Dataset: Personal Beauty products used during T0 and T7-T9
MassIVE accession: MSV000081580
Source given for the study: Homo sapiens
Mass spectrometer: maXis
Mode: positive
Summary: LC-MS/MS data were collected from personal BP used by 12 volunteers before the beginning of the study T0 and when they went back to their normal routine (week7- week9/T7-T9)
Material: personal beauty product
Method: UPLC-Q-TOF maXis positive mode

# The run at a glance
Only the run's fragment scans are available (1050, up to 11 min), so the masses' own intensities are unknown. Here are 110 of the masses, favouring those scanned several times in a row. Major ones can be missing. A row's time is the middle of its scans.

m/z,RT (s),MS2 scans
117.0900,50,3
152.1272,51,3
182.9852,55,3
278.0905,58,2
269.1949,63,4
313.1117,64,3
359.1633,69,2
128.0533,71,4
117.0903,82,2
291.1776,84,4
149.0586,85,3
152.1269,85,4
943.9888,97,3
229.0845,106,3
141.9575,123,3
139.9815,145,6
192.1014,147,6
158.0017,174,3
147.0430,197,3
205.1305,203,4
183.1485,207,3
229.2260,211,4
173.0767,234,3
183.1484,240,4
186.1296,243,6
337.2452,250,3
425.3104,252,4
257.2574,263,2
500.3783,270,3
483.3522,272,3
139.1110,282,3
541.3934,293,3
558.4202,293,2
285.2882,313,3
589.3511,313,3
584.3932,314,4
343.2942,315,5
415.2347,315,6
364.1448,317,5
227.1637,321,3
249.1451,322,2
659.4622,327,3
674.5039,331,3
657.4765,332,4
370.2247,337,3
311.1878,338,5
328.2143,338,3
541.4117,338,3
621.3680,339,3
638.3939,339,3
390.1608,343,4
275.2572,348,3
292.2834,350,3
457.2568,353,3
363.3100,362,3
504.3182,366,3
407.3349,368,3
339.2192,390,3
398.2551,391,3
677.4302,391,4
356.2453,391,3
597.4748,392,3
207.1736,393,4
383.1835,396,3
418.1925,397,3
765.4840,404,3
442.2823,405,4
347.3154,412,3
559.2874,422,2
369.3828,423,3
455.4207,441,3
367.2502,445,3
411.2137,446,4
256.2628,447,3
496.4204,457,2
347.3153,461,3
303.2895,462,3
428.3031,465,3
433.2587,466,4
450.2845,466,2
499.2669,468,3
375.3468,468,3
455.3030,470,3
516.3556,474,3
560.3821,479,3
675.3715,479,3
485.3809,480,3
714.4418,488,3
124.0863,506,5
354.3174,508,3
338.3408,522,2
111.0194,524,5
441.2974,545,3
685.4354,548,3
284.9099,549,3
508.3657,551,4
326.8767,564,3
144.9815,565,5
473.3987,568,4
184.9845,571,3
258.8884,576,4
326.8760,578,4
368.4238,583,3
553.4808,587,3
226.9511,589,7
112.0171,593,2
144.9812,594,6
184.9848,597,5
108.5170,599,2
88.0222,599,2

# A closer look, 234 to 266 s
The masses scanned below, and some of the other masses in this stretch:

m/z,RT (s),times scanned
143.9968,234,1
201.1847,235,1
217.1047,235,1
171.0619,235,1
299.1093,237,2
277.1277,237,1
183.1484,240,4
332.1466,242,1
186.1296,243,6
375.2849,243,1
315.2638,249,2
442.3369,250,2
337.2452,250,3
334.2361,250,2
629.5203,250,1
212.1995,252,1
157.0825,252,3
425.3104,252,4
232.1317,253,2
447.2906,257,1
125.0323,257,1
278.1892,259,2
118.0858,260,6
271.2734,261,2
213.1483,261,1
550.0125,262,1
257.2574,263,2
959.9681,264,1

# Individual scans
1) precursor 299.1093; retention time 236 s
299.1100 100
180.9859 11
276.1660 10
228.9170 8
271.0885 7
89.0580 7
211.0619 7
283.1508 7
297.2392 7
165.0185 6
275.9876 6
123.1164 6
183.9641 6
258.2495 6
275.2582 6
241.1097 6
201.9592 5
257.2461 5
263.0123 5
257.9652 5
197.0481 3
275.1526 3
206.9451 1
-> The ion is C12H20NaO7+. A better scan would help confirm this.

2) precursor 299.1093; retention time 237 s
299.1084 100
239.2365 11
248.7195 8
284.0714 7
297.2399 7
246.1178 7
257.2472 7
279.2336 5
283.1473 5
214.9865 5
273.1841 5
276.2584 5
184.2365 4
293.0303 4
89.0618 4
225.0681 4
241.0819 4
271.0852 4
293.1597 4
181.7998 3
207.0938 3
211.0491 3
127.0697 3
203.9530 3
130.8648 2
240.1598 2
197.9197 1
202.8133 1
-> The ion is C12H20NaO7+. A better scan would help confirm this.

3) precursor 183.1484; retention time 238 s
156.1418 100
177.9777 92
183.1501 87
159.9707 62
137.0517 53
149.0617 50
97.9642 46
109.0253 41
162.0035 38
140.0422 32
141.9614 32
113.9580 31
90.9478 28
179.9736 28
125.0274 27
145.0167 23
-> The ion is C10H19N2O+. A better scan would help confirm this. Some main peaks are unassigned, so the spectrum may be mixed.

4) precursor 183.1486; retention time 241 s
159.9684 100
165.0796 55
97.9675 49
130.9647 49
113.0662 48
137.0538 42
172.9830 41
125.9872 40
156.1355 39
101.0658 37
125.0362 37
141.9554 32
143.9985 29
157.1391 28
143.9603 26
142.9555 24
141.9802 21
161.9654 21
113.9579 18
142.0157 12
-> The ion is C10H19N2O+. A better scan would help confirm this. Some main peaks are unassigned, so the spectrum may be mixed.

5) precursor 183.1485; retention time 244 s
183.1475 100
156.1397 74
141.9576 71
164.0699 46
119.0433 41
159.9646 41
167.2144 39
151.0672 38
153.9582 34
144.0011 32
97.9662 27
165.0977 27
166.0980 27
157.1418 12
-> The ion is C10H19N2O+. A better scan would help confirm this. Some main peaks are unassigned, so the spectrum may be mixed.

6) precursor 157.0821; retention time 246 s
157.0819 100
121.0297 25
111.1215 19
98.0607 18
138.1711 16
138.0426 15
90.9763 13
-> Ion formula probably C6H14NaO3+. This ion alone may not settle the call.

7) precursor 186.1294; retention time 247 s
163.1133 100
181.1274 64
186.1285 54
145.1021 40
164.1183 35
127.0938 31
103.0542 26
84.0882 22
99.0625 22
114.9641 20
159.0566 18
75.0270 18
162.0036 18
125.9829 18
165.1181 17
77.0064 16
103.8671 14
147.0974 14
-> Fragments with one fitting formula: 145.1021 C11H13+, 103.0542 C8H7+. Formula: undetermined. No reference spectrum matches.

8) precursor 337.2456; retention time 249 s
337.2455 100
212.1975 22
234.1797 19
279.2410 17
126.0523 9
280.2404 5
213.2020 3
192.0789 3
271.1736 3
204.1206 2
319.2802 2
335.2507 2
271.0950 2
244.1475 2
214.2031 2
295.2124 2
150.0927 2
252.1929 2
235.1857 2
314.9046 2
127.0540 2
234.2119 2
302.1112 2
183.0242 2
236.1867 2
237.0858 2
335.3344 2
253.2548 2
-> The ion is C17H34N2NaO3+. This ion alone may not settle the call.

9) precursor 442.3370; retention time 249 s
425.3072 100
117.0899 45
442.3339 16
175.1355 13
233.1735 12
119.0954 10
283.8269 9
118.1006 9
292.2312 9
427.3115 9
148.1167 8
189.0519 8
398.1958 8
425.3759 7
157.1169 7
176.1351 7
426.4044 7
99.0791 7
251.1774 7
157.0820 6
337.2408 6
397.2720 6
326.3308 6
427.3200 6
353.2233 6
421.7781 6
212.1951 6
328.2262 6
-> Ion formula probably C21H48NO8+. This ion alone may not settle the call. (p = 0.83).
Peak assignments: 442.3339 = C21H48NO8+ precursor; 425.3072 = C21H45O8+; 233.1735 = C12H25O4+; 117.0899 = C6H13O2+; 99.0791 = C6H11O+

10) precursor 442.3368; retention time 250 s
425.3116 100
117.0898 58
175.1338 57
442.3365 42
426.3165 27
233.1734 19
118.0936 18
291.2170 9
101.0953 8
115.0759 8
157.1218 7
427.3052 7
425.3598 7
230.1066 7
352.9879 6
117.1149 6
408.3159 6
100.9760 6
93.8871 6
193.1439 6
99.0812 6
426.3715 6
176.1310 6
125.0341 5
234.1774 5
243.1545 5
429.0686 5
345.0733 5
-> [M+NH4]+ of C21H44O8; a weak lead is PPG (7), CC(O)COC(C)COC(C)COC(C)COC(C)COC(C)COC(C)CO or something close to it. (p = 0.55).
Chance of each structure for C21H44O8 [M+NH4]+: PPG (7), CC(O)COC(C)COC(C)COC(C)COC(C)COC(C)COC(C)CO: 0.22; OCCCOCCCOCCCOCCCOCCCOCCCOCCCO: 0.10; CC(O)COCC(C)OCC(C)OCC(C)OCC(C)OCC(C)OCC(C)O: 0.05; none of these: 0.63
Peak assignments: 442.3365 = C21H48NO8+ precursor; 425.3116 = C21H45O8+; 233.1734 = C12H25O4+; 193.1439 = C9H21O4+; 175.1338 = C9H19O3+; 157.1218 = C9H17O2+; 117.0898 = C6H13O2+; 115.0759 = C6H11O2+; 101.0953 = C6H13O+; 99.0812 = C6H11O+

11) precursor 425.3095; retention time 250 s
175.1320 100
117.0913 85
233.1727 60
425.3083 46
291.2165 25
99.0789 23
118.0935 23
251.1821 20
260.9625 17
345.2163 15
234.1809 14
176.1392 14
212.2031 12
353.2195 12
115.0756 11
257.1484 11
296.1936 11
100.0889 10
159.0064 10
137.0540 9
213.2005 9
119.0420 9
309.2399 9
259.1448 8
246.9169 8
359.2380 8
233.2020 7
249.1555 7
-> Appears at about the same time as scan 10, and the two masses fit one molecule, C21H44O8, as [M+NH4]+ there and [M+H]+ here. Likely PPG (7), CC(O)COC(C)COC(C)COC(C)COC(C)COC(C)COC(C)CO (C21H44O8, [M+H]+). (p = 0.85).
Chance of each structure for C21H44O8 [M+H]+: PPG (7), CC(O)COC(C)COC(C)COC(C)COC(C)COC(C)COC(C)CO: 0.85; none of these: 0.15
Peak assignments: 425.3083 = C21H45O8+ precursor; 353.2195 = C16H33O8+; 309.2399 = C19H33O3+; 291.2165 = C15H31O5+; 233.1727 = C12H25O4+; 175.1320 = C9H19O3+; 117.0913 = C6H13O2+; 115.0756 = C6H11O2+; 99.0789 = C6H11O+

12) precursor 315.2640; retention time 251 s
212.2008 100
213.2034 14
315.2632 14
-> [M+H]+ of C17H34N2O3; best candidate, uncertain: 2-[3-(decanoylamino)propyl-dimethylazaniumyl]acetate, CCCCCCCCCC(=O)NCCC[N+](C)(C)CC(=O)[O-]. (p = 0.54).
Chance of each structure for C17H34N2O3 [M+H]+: 2-[3-(decanoylamino)propyl-dimethylazaniumyl]acetate, CCCCCCCCCC(=O)NCCC[N+](C)(C)CC(=O)[O-]: 0.54; none of these: 0.46
Peak assignments: 315.2632 = C17H35N2O3+ precursor; 212.2008 = C13H26NO+

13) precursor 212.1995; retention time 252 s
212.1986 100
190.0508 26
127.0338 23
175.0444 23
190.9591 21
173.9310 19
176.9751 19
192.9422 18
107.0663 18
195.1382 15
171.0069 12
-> Ion formula probably C13H26NO+. A better scan would help confirm this. Some main peaks are unassigned, so the spectrum may be mixed.

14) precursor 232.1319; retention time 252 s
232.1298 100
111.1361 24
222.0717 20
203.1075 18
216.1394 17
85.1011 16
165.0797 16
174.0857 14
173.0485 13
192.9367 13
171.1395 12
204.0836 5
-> Fragments with one fitting formula: 85.1011 C6H13+. Formula: undetermined. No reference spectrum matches.

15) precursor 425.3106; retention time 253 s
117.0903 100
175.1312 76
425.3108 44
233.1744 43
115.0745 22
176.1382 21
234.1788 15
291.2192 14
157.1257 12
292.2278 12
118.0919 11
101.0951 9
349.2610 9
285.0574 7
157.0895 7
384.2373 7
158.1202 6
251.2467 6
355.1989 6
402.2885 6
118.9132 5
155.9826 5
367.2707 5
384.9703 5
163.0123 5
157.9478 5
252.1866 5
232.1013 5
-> Appears at about the same time as scan 10, and together they fit one molecule, C21H44O8, as [M+NH4]+ there and [M+H]+ here. Likely PPG (7), CC(O)COC(C)COC(C)COC(C)COC(C)COC(C)COC(C)CO (C21H44O8, [M+H]+). (p = 0.83).
Chance of each structure for C21H44O8 [M+H]+: PPG (7), CC(O)COC(C)COC(C)COC(C)COC(C)COC(C)COC(C)CO: 0.83; CC(O)COCC(C)OCC(C)OCC(C)OCC(C)OCC(C)OCC(C)O: 0.05; none of these: 0.12
Peak assignments: 425.3108 = C21H45O8+ precursor; 367.2707 = C18H39O7+; 349.2610 = C18H37O6+; 233.1744 = C12H25O4+; 175.1312 = C9H19O3+; 117.0903 = C6H13O2+; 115.0745 = C6H11O2+; 101.0951 = C6H13O+

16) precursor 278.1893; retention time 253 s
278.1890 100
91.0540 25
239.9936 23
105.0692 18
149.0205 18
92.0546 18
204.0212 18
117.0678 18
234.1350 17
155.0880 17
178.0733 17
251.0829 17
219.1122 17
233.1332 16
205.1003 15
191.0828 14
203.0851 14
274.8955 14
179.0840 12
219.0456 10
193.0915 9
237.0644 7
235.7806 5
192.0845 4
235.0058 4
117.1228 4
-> The ion is C20H24N+. Some main peaks are unassigned, so the spectrum may be mixed.

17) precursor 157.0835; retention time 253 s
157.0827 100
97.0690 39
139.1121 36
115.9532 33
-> Ion formula probably C6H14NaO3+. This ion alone may not settle the call. Some main peaks are unassigned, so the spectrum may be mixed.

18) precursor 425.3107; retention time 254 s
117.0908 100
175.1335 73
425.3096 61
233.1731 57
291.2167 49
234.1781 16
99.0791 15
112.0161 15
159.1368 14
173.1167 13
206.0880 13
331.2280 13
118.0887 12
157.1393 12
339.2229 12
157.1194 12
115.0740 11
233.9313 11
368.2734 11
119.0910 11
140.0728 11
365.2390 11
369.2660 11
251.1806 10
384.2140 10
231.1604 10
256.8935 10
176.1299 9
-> Comes out with scan 10, and together they fit one molecule, C21H44O8, as [M+NH4]+ there and [M+H]+ here. Likely PPG (7), CC(O)COC(C)COC(C)COC(C)COC(C)COC(C)COC(C)CO (C21H44O8, [M+H]+). (p = 0.85).
Chance of each structure for C21H44O8 [M+H]+: PPG (7), CC(O)COC(C)COC(C)COC(C)COC(C)COC(C)COC(C)CO: 0.85; none of these: 0.15
Peak assignments: 425.3096 = C21H45O8+ precursor; 291.2167 = C15H31O5+; 233.1731 = C12H25O4+; 231.1604 = C12H23O4+; 175.1335 = C9H19O3+; 173.1167 = C9H17O3+; 159.1368 = C9H19O2+; 117.0908 = C6H13O2+; 115.0740 = C6H11O2+; 99.0791 = C6H11O+

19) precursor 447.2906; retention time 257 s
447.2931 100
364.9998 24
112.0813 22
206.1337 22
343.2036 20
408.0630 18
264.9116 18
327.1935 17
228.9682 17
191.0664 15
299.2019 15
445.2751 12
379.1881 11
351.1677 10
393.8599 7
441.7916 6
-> Ion formula probably C21H44NaO8+. This ion alone may not settle the call.

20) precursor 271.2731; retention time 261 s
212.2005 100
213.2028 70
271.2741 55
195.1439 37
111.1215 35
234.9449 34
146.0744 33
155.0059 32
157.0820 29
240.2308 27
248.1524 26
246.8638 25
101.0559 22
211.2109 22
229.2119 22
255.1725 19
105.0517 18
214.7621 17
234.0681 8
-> Mass differences fit CH5N to 240.2308, C3H9N to 212.2005. Formula: undetermined. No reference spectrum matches.

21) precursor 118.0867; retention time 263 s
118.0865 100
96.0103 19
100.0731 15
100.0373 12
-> Ion formula probably C5H12NO2+.

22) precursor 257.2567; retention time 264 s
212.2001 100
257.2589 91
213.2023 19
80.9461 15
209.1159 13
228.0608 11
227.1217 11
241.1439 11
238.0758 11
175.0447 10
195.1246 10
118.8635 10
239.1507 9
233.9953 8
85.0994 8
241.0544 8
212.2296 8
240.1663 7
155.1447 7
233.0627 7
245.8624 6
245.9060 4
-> Ion formula probably C15H33N2O+. A better scan would help confirm this.

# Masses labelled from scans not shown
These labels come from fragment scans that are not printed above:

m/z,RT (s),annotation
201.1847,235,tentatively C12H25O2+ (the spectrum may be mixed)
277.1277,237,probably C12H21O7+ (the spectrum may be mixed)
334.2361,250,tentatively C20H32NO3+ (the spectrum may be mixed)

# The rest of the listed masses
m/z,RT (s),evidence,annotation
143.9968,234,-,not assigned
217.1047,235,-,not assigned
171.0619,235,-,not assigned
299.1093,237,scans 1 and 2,probably C12H20NaO7+
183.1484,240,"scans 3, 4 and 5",probably C10H19N2O+ (the spectrum may be mixed)
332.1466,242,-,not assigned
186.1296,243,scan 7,not assigned
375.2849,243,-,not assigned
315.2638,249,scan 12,"tentatively 2-[3-(decanoylamino)propyl-dimethylazaniumyl]acetate, C17H34N2O3 [M+H]+, usually a lab contaminant"
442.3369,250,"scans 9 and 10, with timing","probably [M+NH4]+ of the molecule that gives 425.3104 (likely PPG (7)), usually a lab contaminant"
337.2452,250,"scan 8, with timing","probably [M+Na]+ of the molecule that gives 315.2638 (C17H34N2O3), usually a lab contaminant"
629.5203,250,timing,"probably [2M+H]+ of the molecule that gives 315.2638 (C17H34N2O3), usually a lab contaminant"
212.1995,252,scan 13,tentatively C13H26NO+ (the spectrum may be mixed)
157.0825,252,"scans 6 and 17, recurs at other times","tentatively C6H14NaO3+ (perhaps background, or a peak's tail)"
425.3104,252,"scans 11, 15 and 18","likely PPG (7), C21H44O8 [M+H]+, usually a lab contaminant"
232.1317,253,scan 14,not assigned
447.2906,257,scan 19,tentatively C21H44NaO8+
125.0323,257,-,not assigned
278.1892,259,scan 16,probably C20H24N+ (the spectrum may be mixed)
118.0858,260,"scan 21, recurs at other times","tentatively C5H12NO2+ (perhaps background, or a peak's tail)"
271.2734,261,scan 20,not assigned
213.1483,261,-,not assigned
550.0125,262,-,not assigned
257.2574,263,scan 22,tentatively C15H33N2O+
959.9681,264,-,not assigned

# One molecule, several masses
- At 249 s, 3 masses probably come from one molecule, tentatively 2-[3-(decanoylamino)propyl-dimethylazaniumyl]acetate (C17H34N2O3), usually a lab contaminant: 315.2638 [M+H]+, 337.2452 [M+Na]+ and 629.5203 [2M+H]+.
- At 252 s, 2 masses probably come from one molecule, likely PPG (7) (C21H44O8), usually a lab contaminant: 425.3104 [M+H]+ and 442.3369 [M+NH4]+.